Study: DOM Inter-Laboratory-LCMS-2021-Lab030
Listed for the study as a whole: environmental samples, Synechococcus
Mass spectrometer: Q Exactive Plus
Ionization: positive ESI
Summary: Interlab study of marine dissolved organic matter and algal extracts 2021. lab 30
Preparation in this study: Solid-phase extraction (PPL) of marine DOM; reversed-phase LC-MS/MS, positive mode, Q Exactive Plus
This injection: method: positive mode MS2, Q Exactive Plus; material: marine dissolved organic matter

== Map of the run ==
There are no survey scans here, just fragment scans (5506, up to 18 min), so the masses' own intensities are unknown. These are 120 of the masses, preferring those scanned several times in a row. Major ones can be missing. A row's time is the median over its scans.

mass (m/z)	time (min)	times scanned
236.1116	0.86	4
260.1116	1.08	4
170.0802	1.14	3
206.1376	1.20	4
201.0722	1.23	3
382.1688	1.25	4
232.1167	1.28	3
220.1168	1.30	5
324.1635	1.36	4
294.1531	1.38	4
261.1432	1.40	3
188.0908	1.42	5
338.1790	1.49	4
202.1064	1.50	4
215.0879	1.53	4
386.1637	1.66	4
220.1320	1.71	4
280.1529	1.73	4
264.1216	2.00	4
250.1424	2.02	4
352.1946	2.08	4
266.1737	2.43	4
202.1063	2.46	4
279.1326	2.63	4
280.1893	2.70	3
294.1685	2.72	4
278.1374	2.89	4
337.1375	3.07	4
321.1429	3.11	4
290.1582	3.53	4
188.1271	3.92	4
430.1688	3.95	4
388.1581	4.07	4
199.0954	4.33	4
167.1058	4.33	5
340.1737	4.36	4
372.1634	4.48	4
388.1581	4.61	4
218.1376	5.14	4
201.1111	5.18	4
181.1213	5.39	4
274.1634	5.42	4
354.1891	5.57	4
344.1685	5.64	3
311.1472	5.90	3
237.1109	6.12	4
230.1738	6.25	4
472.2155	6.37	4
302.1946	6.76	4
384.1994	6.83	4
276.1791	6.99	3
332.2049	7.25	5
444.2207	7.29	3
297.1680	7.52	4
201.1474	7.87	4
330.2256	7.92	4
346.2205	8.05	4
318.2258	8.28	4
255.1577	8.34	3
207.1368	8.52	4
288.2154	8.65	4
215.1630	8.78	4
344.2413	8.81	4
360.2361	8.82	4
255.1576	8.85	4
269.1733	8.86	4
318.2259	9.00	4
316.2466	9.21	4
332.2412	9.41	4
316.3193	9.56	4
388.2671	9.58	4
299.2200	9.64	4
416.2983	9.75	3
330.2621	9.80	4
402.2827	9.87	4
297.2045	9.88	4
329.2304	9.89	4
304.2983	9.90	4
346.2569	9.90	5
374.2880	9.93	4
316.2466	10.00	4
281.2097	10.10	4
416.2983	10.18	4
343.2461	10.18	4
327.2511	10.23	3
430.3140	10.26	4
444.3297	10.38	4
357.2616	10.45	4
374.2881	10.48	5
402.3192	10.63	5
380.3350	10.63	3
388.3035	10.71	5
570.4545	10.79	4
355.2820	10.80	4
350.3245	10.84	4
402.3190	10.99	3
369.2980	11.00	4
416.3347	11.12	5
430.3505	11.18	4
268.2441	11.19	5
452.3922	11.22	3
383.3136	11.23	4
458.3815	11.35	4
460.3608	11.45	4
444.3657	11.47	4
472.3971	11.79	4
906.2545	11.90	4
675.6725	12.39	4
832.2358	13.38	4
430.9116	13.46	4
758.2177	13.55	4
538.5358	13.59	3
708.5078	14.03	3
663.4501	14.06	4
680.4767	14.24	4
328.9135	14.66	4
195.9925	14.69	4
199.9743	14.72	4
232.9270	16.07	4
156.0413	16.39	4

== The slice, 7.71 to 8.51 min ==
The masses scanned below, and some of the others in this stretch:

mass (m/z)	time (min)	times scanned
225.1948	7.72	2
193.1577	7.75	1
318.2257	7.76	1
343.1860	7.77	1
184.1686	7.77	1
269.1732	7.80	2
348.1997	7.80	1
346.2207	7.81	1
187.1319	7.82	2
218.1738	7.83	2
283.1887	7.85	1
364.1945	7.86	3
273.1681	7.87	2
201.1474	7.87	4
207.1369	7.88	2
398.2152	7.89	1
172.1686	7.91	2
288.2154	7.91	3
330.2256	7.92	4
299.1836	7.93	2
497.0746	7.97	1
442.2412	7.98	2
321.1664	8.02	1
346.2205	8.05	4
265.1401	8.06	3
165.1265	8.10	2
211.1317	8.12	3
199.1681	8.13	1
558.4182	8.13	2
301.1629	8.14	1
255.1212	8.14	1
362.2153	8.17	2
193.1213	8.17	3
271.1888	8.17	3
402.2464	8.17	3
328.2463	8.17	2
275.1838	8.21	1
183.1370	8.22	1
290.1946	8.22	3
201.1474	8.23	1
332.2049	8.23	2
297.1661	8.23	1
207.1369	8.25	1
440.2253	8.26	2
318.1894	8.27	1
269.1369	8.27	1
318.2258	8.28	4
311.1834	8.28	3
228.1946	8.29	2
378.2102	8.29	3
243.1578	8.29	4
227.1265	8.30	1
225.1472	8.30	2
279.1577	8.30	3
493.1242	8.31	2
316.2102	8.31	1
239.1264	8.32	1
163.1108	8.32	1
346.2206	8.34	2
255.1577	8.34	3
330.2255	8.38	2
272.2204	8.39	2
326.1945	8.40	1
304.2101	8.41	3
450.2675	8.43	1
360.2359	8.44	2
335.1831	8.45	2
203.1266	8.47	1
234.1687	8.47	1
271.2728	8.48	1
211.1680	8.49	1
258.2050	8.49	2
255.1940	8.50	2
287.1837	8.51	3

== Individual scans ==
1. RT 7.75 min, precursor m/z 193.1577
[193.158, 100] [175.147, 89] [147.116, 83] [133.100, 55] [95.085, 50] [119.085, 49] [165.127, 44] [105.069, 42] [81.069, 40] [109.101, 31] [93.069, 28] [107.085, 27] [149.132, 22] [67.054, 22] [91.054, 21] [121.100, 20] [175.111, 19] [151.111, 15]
Composition C13H21O+; not identified further. May be an in-source fragment. Confidence 1.00.
Peak formulas, by exact mass: 67.054 C5H7+ (loss of C8H14O); 81.069 C6H9+ (loss of C7H12O); 91.054 C7H7+ (loss of C6H14O); 93.069 C7H9+ (loss of C6H12O); 95.085 C7H11+ (loss of C6H10O); 105.069 C8H9+ (loss of C5H12O); 107.085 C8H11+ (loss of C5H10O); 109.101 C8H13+ (loss of C5H8O); 119.085 C9H11+ (loss of C4H10O); 121.100 C9H13+ (loss of C4H8O); 133.100 C10H13+ (loss of C3H8O); 147.116 C11H15+ (loss of C2H6O); 149.132 C11H17+ (loss of C2H4O); 151.111 C10H15O+ (loss of C3H6); 165.127 C11H17O+ (loss of C2H4); 175.147 C13H19+ (loss of H2O); 193.158 C13H21O+ precursor

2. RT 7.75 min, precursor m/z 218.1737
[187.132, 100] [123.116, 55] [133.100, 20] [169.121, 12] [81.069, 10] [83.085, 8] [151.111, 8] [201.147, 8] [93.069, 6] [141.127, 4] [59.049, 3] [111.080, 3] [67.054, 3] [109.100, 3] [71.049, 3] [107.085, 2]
Composition C11H24NO3+; not identified further. Confidence 1.00.
Peak formulas, by exact mass: 81.069 C6H9+; 83.085 C6H11+ (loss of C5H13NO3); 93.069 C7H9+; 123.116 C9H15+; 133.100 C10H13+; 141.127 C9H17O+ (loss of C2H7NO2); 151.111 C10H15O+; 169.121 C10H17O2+; 187.132 C10H19O3+ (loss of CH5N); 201.147 C11H21O3+ (loss of NH3)

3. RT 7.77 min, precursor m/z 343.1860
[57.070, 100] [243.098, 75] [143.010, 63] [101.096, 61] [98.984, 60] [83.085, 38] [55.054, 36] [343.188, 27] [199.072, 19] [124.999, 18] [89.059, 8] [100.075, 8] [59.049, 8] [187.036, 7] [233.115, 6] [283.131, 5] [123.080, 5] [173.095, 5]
Likely formula C14H31O7P ([M+H]+, ion C14H32O7P+). Confidence 0.94.
Peak formulas, by exact mass: 55.054 C4H7+; 57.070 C4H9+; 59.049 C3H7O+; 83.085 C6H11+; 89.059 C4H9O2+; 98.984 H4O4P+; 101.096 C6H13O+; 123.080 C8H11O+; 124.999 C2H6O4P+; 143.010 C2H8O5P+; 173.095 C12H13O+; 187.036 C4H12O6P+ (loss of C10H20O); 199.072 C6H16O5P+ (loss of C8H16O2); 243.098 C8H20O6P+ (loss of C6H12O); 343.188 C14H32O7P+ precursor

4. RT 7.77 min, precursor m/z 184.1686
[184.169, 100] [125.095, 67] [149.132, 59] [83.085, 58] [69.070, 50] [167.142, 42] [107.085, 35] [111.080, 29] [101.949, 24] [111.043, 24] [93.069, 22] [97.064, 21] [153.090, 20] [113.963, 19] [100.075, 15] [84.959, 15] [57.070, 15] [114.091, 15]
Composition C11H22NO+; not identified further. Confidence 0.99.
Peak formulas, by exact mass: 57.070 C4H9+ (loss of C7H13NO); 69.070 C5H9+ (loss of C6H13NO); 83.085 C6H11+ (loss of C5H11NO); 93.069 C7H9+; 97.064 C6H9O+ (loss of C5H13N); 100.075 C5H10NO+ (loss of C6H12); 107.085 C8H11+; 111.080 C7H11O+ (loss of C4H11N); 114.091 C6H12NO+ (loss of C5H10); 125.095 C8H13O+ (loss of C3H9N); 149.132 C11H17+ (loss of H2O + NH3); 167.142 C11H19O+ (loss of NH3); 184.169 C11H22NO+ precursor
Candidates for C11H23NO2 [M+H-H2O]+, with the chance of each: 0.23 3-hydroxyundecanamide, CCCCCCCCC(O)CC(N)=O; 0.77 something else

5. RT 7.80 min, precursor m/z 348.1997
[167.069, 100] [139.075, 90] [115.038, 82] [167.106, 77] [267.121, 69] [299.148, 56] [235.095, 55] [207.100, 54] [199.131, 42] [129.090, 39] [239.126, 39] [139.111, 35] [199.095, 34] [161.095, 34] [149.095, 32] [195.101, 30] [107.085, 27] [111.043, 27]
Likely formula C16H26O7 ([M+NH4]+, ion C16H30NO7+). Confidence 0.99.
Peak formulas, by exact mass: 107.085 C8H11+; 111.043 C6H7O2+; 115.038 C5H7O3+; 129.090 C7H13O2+; 139.075 C8H11O2+; 139.111 C9H15O+; 149.095 C10H13O+; 161.095 C11H13O+; 167.069 C9H11O3+; 167.106 C10H15O2+ (loss of C6H15NO5); 199.095 C10H15O4+ (loss of C6H15NO3); 199.131 C11H19O3+ (loss of C5H11NO4); 235.095 C13H15O4+; 239.126 C13H19O4+; 267.121 C14H19O5+; 299.148 C15H23O6+

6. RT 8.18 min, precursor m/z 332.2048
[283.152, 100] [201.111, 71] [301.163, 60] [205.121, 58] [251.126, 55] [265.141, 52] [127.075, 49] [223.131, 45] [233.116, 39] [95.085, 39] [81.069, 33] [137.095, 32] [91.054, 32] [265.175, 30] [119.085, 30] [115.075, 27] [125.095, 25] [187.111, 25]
Likely formula C16H26O6 ([M+NH4]+, ion C16H30NO6+). Confidence 0.82.
Peak formulas, by exact mass: 81.069 C6H9+; 91.054 C7H7+; 95.085 C7H11+; 115.075 C6H11O2+; 119.085 C9H11+; 125.095 C8H13O+; 127.075 C7H11O2+; 137.095 C9H13O+ (loss of C7H17NO5); 187.111 C13H15O+; 201.111 C10H17O4+ (loss of C6H13NO2); 205.121 C13H17O2+; 223.131 C13H19O3+; 233.116 C14H17O3+; 251.126 C14H19O4+; 265.141 C15H21O4+; 283.152 C15H23O5+; 301.163 C15H25O6+ (loss of CH5N)

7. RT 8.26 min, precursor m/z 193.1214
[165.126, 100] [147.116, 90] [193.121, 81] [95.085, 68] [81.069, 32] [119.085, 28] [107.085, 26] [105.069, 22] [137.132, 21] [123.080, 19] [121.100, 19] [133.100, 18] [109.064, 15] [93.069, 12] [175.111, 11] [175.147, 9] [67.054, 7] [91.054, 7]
Composition C12H17O2+; not identified further. Confidence 1.00.
Peak formulas, by exact mass: 67.054 C5H7+ (loss of C7H10O2); 81.069 C6H9+ (loss of C6H8O2); 91.054 C7H7+ (loss of C5H10O2); 93.069 C7H9+ (loss of C5H8O2); 95.085 C7H11+ (loss of C5H6O2); 105.069 C8H9+ (loss of C4H8O2); 107.085 C8H11+ (loss of C4H6O2); 109.064 C7H9O+ (loss of C5H8O); 119.085 C9H11+ (loss of C3H6O2); 121.100 C9H13+ (loss of C3H4O2); 123.080 C8H11O+ (loss of C4H6O); 133.100 C10H13+ (loss of C2H4O2); 137.132 C10H17+ (loss of C2O2); 147.116 C11H15+ (loss of CH2O2); 165.126 C11H17O+ (loss of CO); 175.111 C12H15O+ (loss of H2O); 193.121 C12H17O2+ precursor

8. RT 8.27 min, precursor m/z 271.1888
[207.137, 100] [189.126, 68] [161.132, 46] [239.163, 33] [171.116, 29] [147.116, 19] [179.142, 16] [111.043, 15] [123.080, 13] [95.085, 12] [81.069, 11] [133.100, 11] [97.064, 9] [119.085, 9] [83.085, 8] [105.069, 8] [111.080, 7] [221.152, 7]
Likely formula C15H26O4 ([M+H]+, ion C15H27O4+). Confidence 0.91.
Peak formulas, by exact mass: 81.069 C6H9+ (loss of C9H18O4); 83.085 C6H11+ (loss of C9H16O4); 95.085 C7H11+ (loss of C8H16O4); 97.064 C6H9O+ (loss of C9H18O3); 105.069 C8H9+; 111.043 C6H7O2+ (loss of C9H20O2); 111.080 C7H11O+ (loss of C8H16O3); 119.085 C9H11+; 123.080 C8H11O+ (loss of C7H16O3); 133.100 C10H13+; 147.116 C11H15+; 161.132 C12H17+; 171.116 C13H15+; 179.142 C12H19O+ (loss of C3H8O3); 189.126 C13H17O+; 207.137 C13H19O2+; 221.152 C14H21O2+; 239.163 C14H23O3+ (loss of CH4O)
Candidates for C15H26O4 [M+H]+, with the chance of each: 0.06 COC(=O)CCC=CCCCCCCCC(=O)OC (in silico); 0.05 dimethyl 6-methylidenedodecanedioate, C=C(CCCCCC(=O)OC)CCCCC(=O)OC; 0.89 something else

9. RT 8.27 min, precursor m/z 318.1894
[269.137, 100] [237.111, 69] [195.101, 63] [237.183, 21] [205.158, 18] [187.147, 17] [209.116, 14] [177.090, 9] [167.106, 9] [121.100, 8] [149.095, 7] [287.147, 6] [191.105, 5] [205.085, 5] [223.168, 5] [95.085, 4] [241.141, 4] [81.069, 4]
Likely formula C15H24O6 ([M+NH4]+, ion C15H28NO6+). Confidence 0.96.
Peak formulas, by exact mass: 81.069 C6H9+; 95.085 C7H11+; 121.100 C9H13+ (loss of C6H15NO6); 149.095 C10H13O+; 167.106 C10H15O2+ (loss of C5H13NO4); 187.147 C14H19+; 191.105 C12H15O2+; 205.085 C12H13O3+; 205.158 C14H21O+; 209.116 C12H17O3+; 223.168 C14H23O2+ (loss of CH5NO4); 237.111 C13H17O4+; 241.141 C13H21O4+ (loss of C2H7NO2); 269.137 C14H21O5+; 287.147 C14H23O6+ (loss of CH5N)

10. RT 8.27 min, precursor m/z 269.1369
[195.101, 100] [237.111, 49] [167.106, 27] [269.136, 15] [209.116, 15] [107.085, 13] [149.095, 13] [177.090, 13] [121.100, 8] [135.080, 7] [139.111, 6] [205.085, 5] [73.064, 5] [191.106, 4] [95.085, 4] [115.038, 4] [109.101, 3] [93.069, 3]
Composition C14H21O5+; not identified further. Confidence 1.00.
Peak formulas, by exact mass: 73.064 C4H9O+ (loss of C10H12O4); 95.085 C7H11+ (loss of C7H10O5); 107.085 C8H11+ (loss of C6H10O5); 121.100 C9H13+ (loss of C5H8O5); 135.080 C9H11O+ (loss of C5H10O4); 139.111 C9H15O+ (loss of C5H6O4); 149.095 C10H13O+ (loss of C4H8O4); 167.106 C10H15O2+ (loss of C4H6O3); 177.090 C11H13O2+ (loss of C3H8O3); 191.106 C12H15O2+ (loss of C2H6O3); 195.101 C11H15O3+ (loss of C3H6O2); 205.085 C12H13O3+; 209.116 C12H17O3+ (loss of C2H4O2); 237.111 C13H17O4+ (loss of CH4O); 269.136 C14H21O5+ precursor

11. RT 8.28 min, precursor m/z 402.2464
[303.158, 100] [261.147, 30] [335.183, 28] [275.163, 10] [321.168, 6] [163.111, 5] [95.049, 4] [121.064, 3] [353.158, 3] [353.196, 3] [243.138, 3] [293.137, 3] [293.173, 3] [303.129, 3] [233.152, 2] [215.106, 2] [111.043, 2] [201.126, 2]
Likely formula C20H32O7 ([M+NH4]+, ion C20H36NO7+). Confidence 0.99.
Peak formulas, by exact mass: 163.111 C11H15O+; 275.163 C17H23O3+; 303.158 C18H23O4+; 321.168 C18H25O5+; 335.183 C19H27O5+

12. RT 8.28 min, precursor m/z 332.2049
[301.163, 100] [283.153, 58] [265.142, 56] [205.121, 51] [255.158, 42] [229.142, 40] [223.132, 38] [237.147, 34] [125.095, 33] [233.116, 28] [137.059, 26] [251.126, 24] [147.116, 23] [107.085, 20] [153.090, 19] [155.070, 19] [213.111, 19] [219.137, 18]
Likely formula C16H26O6 ([M+NH4]+, ion C16H30NO6+). Confidence 0.94.
Peak formulas, by exact mass: 107.085 C8H11+; 125.095 C8H13O+; 137.059 C8H9O2+; 147.116 C11H15+; 153.090 C9H13O2+ (loss of C7H17NO4); 155.070 C8H11O3+ (loss of C8H19NO3); 205.121 C13H17O2+; 213.111 C11H17O4+ (loss of C5H13NO2); 219.137 C14H19O2+; 223.132 C13H19O3+; 229.142 C12H21O4+ (loss of C4H9NO2); 233.116 C14H17O3+; 237.147 C14H21O3+; 251.126 C14H19O4+; 255.158 C14H23O4+ (loss of C2H7NO2); 265.142 C15H21O4+; 283.153 C15H23O5+; 301.163 C15H25O6+ (loss of CH5N)

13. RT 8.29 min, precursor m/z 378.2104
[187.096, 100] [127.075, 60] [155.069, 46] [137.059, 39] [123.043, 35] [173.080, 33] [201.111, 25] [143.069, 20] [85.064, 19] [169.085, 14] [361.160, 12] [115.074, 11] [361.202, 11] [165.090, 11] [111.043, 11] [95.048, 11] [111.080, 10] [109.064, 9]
Likely formula C17H28O8 ([M+NH4]+, ion C17H32NO8+). Confidence 0.95.
Peak formulas, by exact mass: 85.064 C5H9O+; 95.048 C6H7O+; 109.064 C7H9O+; 111.043 C6H7O2+; 111.080 C7H11O+; 115.074 C6H11O2+; 123.043 C7H7O2+; 127.075 C7H11O2+; 137.059 C8H9O2+; 143.069 C7H11O3+; 155.069 C8H11O3+; 165.090 C10H13O2+; 169.085 C9H13O3+; 173.080 C8H13O4+; 187.096 C9H15O4+ (loss of C8H17NO4); 201.111 C10H17O4+ (loss of C7H15NO4)

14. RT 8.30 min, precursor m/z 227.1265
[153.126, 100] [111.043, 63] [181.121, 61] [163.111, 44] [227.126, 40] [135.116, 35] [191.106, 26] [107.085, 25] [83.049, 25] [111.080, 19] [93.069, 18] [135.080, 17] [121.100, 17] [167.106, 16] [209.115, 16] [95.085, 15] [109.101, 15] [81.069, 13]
Composition C12H19O4+; not identified further. Confidence 1.00.
Peak formulas, by exact mass: 81.069 C6H9+ (loss of C6H10O4); 83.049 C5H7O+ (loss of C7H12O3); 93.069 C7H9+ (loss of C5H10O4); 95.085 C7H11+ (loss of C5H8O4); 107.085 C8H11+ (loss of C4H8O4); 109.101 C8H13+ (loss of C4H6O4); 111.043 C6H7O2+ (loss of C6H12O2); 111.080 C7H11O+ (loss of C5H8O3); 121.100 C9H13+ (loss of C3H6O4); 135.080 C9H11O+ (loss of C3H8O3); 135.116 C10H15+ (loss of C2H4O4); 153.126 C10H17O+ (loss of C2H2O3); 163.111 C11H15O+ (loss of CH2O2 + H2O); 167.106 C10H15O2+ (loss of C2H4O2); 181.121 C11H17O2+ (loss of CH2O2); 191.106 C12H15O2+ (loss of 2 H2O); 209.115 C12H17O3+ (loss of H2O); 227.126 C12H19O4+ precursor

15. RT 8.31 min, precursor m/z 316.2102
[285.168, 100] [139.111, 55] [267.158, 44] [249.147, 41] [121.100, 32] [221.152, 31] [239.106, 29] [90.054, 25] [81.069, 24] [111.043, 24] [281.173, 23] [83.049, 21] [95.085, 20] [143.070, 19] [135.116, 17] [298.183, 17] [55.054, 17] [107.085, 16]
Composition C16H30NO5+; not identified further. Confidence 1.00.
Peak formulas, by exact mass: 55.054 C4H7+; 81.069 C6H9+; 83.049 C5H7O+; 95.085 C7H11+; 107.085 C8H11+; 111.043 C6H7O2+; 121.100 C9H13+ (loss of C7H17NO5); 135.116 C10H15+ (loss of C6H15NO5); 139.111 C9H15O+ (loss of C7H15NO4); 143.070 C7H11O3+ (loss of C9H19NO2); 221.152 C14H21O2+; 249.147 C15H21O3+; 267.158 C15H23O4+; 281.173 C16H25O4+ (loss of H2O + NH3); 285.168 C15H25O5+ (loss of CH5N)

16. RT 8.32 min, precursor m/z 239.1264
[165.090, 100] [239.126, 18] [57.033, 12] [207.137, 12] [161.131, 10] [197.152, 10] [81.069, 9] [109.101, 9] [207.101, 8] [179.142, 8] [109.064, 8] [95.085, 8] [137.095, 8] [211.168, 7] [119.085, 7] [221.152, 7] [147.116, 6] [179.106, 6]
Likely formula C13H18O4 ([M+H]+, ion C13H19O4+). Confidence 0.82.
Peak formulas, by exact mass: 57.033 C3H5O+ (loss of C10H14O3); 81.069 C6H9+ (loss of C7H10O4); 95.085 C7H11+ (loss of C6H8O4); 109.064 C7H9O+ (loss of C6H10O3); 109.101 C8H13+ (loss of C5H6O4); 119.085 C9H11+ (loss of C4H8O4); 137.095 C9H13O+ (loss of C4H6O3); 147.116 C11H15+ (loss of C2H4O4); 161.131 C12H17+ (loss of CH2O4); 165.090 C10H13O2+ (loss of C3H6O2); 179.106 C11H15O2+ (loss of C2H4O2); 207.101 C12H15O3+ (loss of CH4O); 239.126 C13H19O4+ precursor

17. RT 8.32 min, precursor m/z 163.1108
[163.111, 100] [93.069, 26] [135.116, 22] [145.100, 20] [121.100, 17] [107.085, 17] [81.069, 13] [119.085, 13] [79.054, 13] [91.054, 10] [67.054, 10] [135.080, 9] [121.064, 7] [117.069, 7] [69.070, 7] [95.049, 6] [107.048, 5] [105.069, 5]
Composition C11H15O+; not identified further. Confidence 1.00.
Peak formulas, by exact mass: 67.054 C5H7+ (loss of C6H8O); 69.070 C5H9+ (loss of C6H6O); 79.054 C6H7+ (loss of C5H8O); 81.069 C6H9+ (loss of C5H6O); 91.054 C7H7+ (loss of C4H8O); 93.069 C7H9+ (loss of C4H6O); 95.049 C6H7O+ (loss of C5H8); 105.069 C8H9+ (loss of C3H6O); 107.048 C7H7O+ (loss of C4H8); 107.085 C8H11+ (loss of C3H4O); 117.069 C9H9+ (loss of C2H6O); 119.085 C9H11+ (loss of C2H4O); 121.064 C8H9O+ (loss of C3H6); 121.100 C9H13+ (loss of C2H2O); 135.080 C9H11O+ (loss of C2H4); 135.116 C10H15+ (loss of CO); 145.100 C11H13+ (loss of H2O); 163.111 C11H15O+ precursor

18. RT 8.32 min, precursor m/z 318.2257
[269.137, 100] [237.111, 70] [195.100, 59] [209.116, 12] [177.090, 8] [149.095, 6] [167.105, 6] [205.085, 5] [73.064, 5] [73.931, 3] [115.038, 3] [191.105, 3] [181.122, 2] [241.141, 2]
Composition C16H32NO5+; not identified further. This scan alone may not settle the call. Some main peaks are unassigned, so the spectrum may be mixed.

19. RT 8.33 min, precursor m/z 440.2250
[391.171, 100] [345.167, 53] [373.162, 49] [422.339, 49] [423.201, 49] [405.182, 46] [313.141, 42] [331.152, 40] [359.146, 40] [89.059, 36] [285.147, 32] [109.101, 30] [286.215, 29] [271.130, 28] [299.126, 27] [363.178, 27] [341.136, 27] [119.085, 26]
Composition C22H34NO8+; not identified further. Confidence 1.00.
Peak formulas, by exact mass: 89.059 C4H9O2+; 109.101 C8H13+; 119.085 C9H11+; 286.215 C19H28NO+ (loss of C3H6O7); 313.141 C19H21O4+; 331.152 C19H23O5+; 341.136 C20H21O5+; 345.167 C20H25O5+; 363.178 C20H27O6+ (loss of C2H7NO2); 373.162 C21H25O6+

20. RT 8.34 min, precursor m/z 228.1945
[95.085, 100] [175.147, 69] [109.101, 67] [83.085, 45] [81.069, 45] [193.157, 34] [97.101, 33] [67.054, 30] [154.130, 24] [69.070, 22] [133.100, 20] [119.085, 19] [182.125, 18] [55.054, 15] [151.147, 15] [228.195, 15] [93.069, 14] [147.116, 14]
Composition C13H26NO2+; not identified further. Confidence 1.00. Class: Fatty Acyls.
Peak formulas, by exact mass: 55.054 C4H7+ (loss of C9H19NO2); 67.054 C5H7+ (loss of C8H19NO2); 69.070 C5H9+ (loss of C8H17NO2); 81.069 C6H9+ (loss of C7H17NO2); 83.085 C6H11+ (loss of C7H15NO2); 93.069 C7H9+; 95.085 C7H11+ (loss of C6H15NO2); 97.101 C7H13+ (loss of C6H13NO2); 109.101 C8H13+ (loss of C5H13NO2); 119.085 C9H11+; 133.100 C10H13+; 147.116 C11H15+; 151.147 C11H19+ (loss of C2H7NO2); 175.147 C13H19+ (loss of 2 H2O + NH3); 193.157 C13H21O+ (loss of H2O + NH3); 228.195 C13H26NO2+ precursor

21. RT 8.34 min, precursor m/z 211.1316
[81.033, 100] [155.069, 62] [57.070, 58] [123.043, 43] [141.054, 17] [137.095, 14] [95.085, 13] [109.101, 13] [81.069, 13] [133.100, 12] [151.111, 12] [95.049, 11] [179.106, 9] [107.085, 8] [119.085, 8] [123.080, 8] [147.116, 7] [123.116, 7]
Composition C12H19O3+; not identified further. Confidence 1.00.
Peak formulas, by exact mass: 57.070 C4H9+ (loss of C8H10O3); 81.033 C5H5O+ (loss of C7H14O2); 81.069 C6H9+ (loss of C6H10O3); 95.049 C6H7O+ (loss of C6H12O2); 95.085 C7H11+ (loss of C5H8O3); 107.085 C8H11+ (loss of C4H8O3); 109.101 C8H13+ (loss of C4H6O3); 119.085 C9H11+ (loss of C3H8O3); 123.043 C7H7O2+ (loss of C5H12O); 123.080 C8H11O+ (loss of C4H8O2); 123.116 C9H15+ (loss of C3H4O3); 133.100 C10H13+ (loss of C2H6O3); 137.095 C9H13O+ (loss of C3H6O2); 141.054 C7H9O3+ (loss of C5H10); 147.116 C11H15+ (loss of CH2O2 + H2O); 151.111 C10H15O+ (loss of C2H4O2); 155.069 C8H11O3+ (loss of C4H8); 179.106 C11H15O2+ (loss of CH4O)

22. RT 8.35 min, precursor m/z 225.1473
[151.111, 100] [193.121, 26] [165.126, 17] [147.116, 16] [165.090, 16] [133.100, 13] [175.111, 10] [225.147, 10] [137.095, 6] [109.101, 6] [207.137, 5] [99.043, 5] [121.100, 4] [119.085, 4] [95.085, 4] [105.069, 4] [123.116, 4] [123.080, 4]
Composition C13H21O3+; not identified further. Confidence 1.00.
Peak formulas, by exact mass: 95.085 C7H11+ (loss of C6H10O3); 99.043 C5H7O2+ (loss of C8H14O); 109.101 C8H13+ (loss of C5H8O3); 119.085 C9H11+ (loss of C4H10O3); 121.100 C9H13+ (loss of C4H8O3); 133.100 C10H13+ (loss of C3H8O3); 137.095 C9H13O+ (loss of C4H8O2); 147.116 C11H15+ (loss of C2H6O3); 151.111 C10H15O+ (loss of C3H6O2); 165.090 C10H13O2+ (loss of C3H8O); 165.126 C11H17O+ (loss of C2H4O2); 175.111 C12H15O+; 193.121 C12H17O2+ (loss of CH4O); 207.137 C13H19O2+ (loss of H2O); 225.147 C13H21O3+ precursor

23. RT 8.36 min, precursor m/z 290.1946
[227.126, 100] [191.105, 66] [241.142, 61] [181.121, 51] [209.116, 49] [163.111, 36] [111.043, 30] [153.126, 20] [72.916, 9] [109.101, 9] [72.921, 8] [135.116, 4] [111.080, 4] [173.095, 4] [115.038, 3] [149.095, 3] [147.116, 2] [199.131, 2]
Likely formula C14H24O5 ([M+NH4]+, ion C14H28NO5+). Confidence 1.00.
Peak formulas, by exact mass: 109.101 C8H13+ (loss of C6H15NO5); 111.043 C6H7O2+; 111.080 C7H11O+ (loss of C7H17NO4); 135.116 C10H15+; 153.126 C10H17O+ (loss of C4H11NO4); 163.111 C11H15O+; 173.095 C12H13O+; 181.121 C11H17O2+; 191.105 C12H15O2+; 209.116 C12H17O3+; 227.126 C12H19O4+; 241.142 C13H21O4+

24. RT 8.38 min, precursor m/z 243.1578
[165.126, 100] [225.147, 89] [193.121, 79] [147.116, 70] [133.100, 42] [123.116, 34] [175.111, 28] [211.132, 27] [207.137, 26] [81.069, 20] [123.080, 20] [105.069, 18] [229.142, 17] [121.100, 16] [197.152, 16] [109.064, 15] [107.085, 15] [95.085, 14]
Composition C13H23O4+; not identified further. Confidence 1.00.
Peak formulas, by exact mass: 81.069 C6H9+ (loss of C7H14O4); 95.085 C7H11+ (loss of C6H12O4); 105.069 C8H9+; 107.085 C8H11+ (loss of C5H12O4); 109.064 C7H9O+ (loss of C6H14O3); 121.100 C9H13+ (loss of C4H10O4); 123.080 C8H11O+ (loss of C5H12O3); 123.116 C9H15+ (loss of C4H8O4); 133.100 C10H13+; 147.116 C11H15+; 165.126 C11H17O+ (loss of C2H6O3); 175.111 C12H15O+; 193.121 C12H17O2+; 197.152 C12H21O2+ (loss of CH2O2); 207.137 C13H19O2+ (loss of 2 H2O); 211.132 C12H19O3+ (loss of CH4O); 225.147 C13H21O3+ (loss of H2O); 229.142 C12H21O4+ (loss of CH2)

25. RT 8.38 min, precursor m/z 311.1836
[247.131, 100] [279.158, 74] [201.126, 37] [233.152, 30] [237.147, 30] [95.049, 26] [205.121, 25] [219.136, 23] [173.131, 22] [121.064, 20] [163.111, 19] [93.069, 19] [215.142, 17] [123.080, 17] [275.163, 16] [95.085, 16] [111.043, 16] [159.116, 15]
Composition C17H27O5+; not identified further. Confidence 1.00.
Peak formulas, by exact mass: 93.069 C7H9+; 95.049 C6H7O+; 95.085 C7H11+; 111.043 C6H7O2+; 121.064 C8H9O+ (loss of C9H18O4); 123.080 C8H11O+ (loss of C9H16O4); 159.116 C12H15+ (loss of C5H12O5); 163.111 C11H15O+ (loss of C6H12O4); 173.131 C13H17+ (loss of C4H10O5); 201.126 C14H17O+; 205.121 C13H17O2+ (loss of C4H10O3); 215.142 C15H19O+; 219.136 C14H19O2+ (loss of C3H8O3); 233.152 C15H21O2+ (loss of C2H6O3); 237.147 C14H21O3+ (loss of C3H6O2); 247.131 C15H19O3+; 275.163 C17H23O3+ (loss of 2 H2O); 279.158 C16H23O4+ (loss of CH4O)

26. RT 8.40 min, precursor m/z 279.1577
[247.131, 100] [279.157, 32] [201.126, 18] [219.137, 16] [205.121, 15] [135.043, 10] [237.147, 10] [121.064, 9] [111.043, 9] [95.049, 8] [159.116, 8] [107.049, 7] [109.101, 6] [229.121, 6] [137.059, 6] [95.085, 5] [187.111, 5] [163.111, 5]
Composition C16H23O4+; not identified further. Confidence 1.00.
Peak formulas, by exact mass: 95.049 C6H7O+ (loss of C10H16O3); 95.085 C7H11+ (loss of C9H12O4); 107.049 C7H7O+ (loss of C9H16O3); 109.101 C8H13+ (loss of C8H10O4); 111.043 C6H7O2+ (loss of C10H16O2); 121.064 C8H9O+ (loss of C8H14O3); 135.043 C8H7O2+ (loss of C8H16O2); 137.059 C8H9O2+ (loss of C8H14O2); 159.116 C12H15+ (loss of C4H8O4); 163.111 C11H15O+ (loss of C5H8O3); 187.111 C13H15O+ (loss of C3H8O3); 201.126 C14H17O+ (loss of C2H6O3); 205.121 C13H17O2+ (loss of C3H6O2); 219.137 C14H19O2+ (loss of C2H4O2); 229.121 C15H17O2+; 237.147 C14H21O3+ (loss of C2H2O); 247.131 C15H19O3+ (loss of CH4O); 279.157 C16H23O4+ precursor

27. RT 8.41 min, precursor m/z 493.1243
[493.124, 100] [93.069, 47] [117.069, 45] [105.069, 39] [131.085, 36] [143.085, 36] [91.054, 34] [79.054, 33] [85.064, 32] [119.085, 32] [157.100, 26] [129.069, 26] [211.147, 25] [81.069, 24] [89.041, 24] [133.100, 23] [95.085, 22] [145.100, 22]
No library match. Tentative formulas, best first: C22H25N2O9S+ 0.15; C30H21O7+ 0.10. Small ions: 157.100 C12H13+, 145.100 C11H13+, 143.085 C11H11+, 133.100 C10H13+, 131.085 C10H11+, 129.069 C10H9+, 119.085 C9H11+, 117.069 C9H9+, 105.069 C8H9+, 95.085 C7H11+, 93.069 C7H9+, 91.054 C7H7+, 85.064 C5H9O+, 81.069 C6H9+, 79.054 C6H7+.

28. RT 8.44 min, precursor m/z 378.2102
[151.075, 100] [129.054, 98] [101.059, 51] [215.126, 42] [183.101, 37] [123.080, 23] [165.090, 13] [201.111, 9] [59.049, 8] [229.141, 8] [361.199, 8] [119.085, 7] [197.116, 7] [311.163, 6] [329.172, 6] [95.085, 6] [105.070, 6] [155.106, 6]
Likely formula C17H28O8 ([M+NH4]+, ion C17H32NO8+). Confidence 0.97.
Peak formulas, by exact mass: 59.049 C3H7O+; 95.085 C7H11+; 101.059 C5H9O2+; 105.070 C8H9+; 119.085 C9H11+; 123.080 C8H11O+; 129.054 C6H9O3+; 151.075 C9H11O2+; 155.106 C9H15O2+; 165.090 C10H13O2+; 183.101 C10H15O3+ (loss of C7H17NO5); 197.116 C11H17O3+ (loss of C6H15NO5); 201.111 C10H17O4+ (loss of C7H15NO4); 215.126 C11H19O4+ (loss of C6H13NO4)

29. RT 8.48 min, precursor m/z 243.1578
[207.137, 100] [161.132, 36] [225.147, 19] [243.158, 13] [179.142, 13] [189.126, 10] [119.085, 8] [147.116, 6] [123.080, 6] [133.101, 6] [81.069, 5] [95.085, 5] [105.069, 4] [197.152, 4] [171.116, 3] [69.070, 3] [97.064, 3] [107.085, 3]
Composition C13H23O4+; not identified further. Confidence 1.00.
Peak formulas, by exact mass: 81.069 C6H9+ (loss of C7H14O4); 95.085 C7H11+ (loss of C6H12O4); 105.069 C8H9+; 119.085 C9H11+; 123.080 C8H11O+ (loss of C5H12O3); 133.101 C10H13+; 147.116 C11H15+; 161.132 C12H17+; 179.142 C12H19O+ (loss of CH2O2 + H2O); 189.126 C13H17O+ (loss of 3 H2O); 207.137 C13H19O2+ (loss of 2 H2O); 225.147 C13H21O3+ (loss of H2O); 243.158 C13H23O4+ precursor

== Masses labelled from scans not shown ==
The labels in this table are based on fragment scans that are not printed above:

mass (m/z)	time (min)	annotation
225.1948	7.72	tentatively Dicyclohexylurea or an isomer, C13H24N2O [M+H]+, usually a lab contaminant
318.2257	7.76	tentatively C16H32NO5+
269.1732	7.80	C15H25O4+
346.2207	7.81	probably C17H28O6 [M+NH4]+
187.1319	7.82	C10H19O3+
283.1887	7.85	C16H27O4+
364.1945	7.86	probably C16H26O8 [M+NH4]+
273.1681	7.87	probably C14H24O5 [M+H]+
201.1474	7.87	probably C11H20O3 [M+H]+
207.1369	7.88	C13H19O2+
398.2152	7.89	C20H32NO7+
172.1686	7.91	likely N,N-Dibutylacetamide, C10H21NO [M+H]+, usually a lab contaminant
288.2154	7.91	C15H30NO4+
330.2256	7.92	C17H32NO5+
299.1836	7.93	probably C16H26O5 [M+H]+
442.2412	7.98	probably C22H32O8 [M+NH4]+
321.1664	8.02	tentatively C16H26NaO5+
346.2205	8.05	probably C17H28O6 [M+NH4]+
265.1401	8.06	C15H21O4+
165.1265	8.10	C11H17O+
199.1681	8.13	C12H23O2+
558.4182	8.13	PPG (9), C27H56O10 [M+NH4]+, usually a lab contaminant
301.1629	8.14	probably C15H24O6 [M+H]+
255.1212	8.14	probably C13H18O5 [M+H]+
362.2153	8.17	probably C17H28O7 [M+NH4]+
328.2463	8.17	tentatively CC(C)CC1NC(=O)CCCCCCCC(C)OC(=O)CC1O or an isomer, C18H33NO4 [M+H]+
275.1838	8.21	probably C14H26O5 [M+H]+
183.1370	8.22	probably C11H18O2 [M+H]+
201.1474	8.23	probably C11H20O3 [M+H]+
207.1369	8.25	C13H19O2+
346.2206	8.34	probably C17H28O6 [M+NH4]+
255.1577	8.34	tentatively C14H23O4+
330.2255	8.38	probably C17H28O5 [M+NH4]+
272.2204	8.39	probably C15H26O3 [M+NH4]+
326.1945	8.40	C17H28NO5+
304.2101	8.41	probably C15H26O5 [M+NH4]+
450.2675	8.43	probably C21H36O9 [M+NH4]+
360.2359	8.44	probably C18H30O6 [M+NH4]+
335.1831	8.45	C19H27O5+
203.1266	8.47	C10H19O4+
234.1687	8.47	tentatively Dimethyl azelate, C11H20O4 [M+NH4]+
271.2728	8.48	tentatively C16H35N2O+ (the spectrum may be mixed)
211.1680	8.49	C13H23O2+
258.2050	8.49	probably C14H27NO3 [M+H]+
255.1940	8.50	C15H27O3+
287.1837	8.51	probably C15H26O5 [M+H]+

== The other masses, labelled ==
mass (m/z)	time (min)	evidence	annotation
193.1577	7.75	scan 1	C13H21O+
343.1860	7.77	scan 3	probably C14H31O7P [M+H]+
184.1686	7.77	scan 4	C11H22NO+
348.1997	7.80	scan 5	probably C16H26O7 [M+NH4]+
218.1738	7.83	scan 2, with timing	probably [M+NH4]+ of the molecule that gives 201.1474 (C11H20O3)
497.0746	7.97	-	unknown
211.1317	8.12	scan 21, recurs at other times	C12H19O3+ (perhaps background, or a peak's tail)
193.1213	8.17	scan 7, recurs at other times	C12H17O2+ (perhaps background, or a peak's tail)
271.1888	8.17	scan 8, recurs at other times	probably C15H26O4 [M+H]+ (perhaps background, or a peak's tail)
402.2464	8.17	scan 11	probably C20H32O7 [M+NH4]+
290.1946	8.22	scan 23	probably C14H24O5 [M+NH4]+
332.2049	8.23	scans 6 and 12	probably C16H26O6 [M+NH4]+
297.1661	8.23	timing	probably [M+Na]+ of the molecule that gives 275.1838 (C14H26O5)
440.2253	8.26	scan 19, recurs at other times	C22H34NO8+ (perhaps background, or a peak's tail)
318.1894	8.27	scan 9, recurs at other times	probably C15H24O6 [M+NH4]+ (perhaps background, or a peak's tail)
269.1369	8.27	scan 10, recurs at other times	C14H21O5+ (perhaps background, or a peak's tail)
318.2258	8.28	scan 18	probably C16H32NO5+ (the spectrum may be mixed)
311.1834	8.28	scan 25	C17H27O5+
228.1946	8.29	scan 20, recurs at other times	C13H26NO2+ (perhaps background, or a peak's tail)
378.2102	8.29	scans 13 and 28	probably C17H28O8 [M+NH4]+
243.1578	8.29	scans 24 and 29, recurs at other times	C13H23O4+ (perhaps background, or a peak's tail)
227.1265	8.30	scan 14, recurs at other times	C12H19O4+ (perhaps background, or a peak's tail)
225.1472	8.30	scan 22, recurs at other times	C13H21O3+ (perhaps background, or a peak's tail)
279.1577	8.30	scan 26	C16H23O4+
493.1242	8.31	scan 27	unknown
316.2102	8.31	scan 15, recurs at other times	C16H30NO5+ (perhaps background, or a peak's tail)
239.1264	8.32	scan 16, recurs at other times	probably C13H18O4 [M+H]+ (perhaps background, or a peak's tail)
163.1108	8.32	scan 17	C11H15O+

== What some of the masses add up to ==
- At 7.87 min, 2 masses probably come from one molecule, C11H20O3: 201.1474 [M+H]+ and 218.1738 [M+NH4]+.
- At 8.21 min, 2 masses probably come from one molecule, C14H26O5: 275.1838 [M+H]+ and 297.1661 [M+Na]+.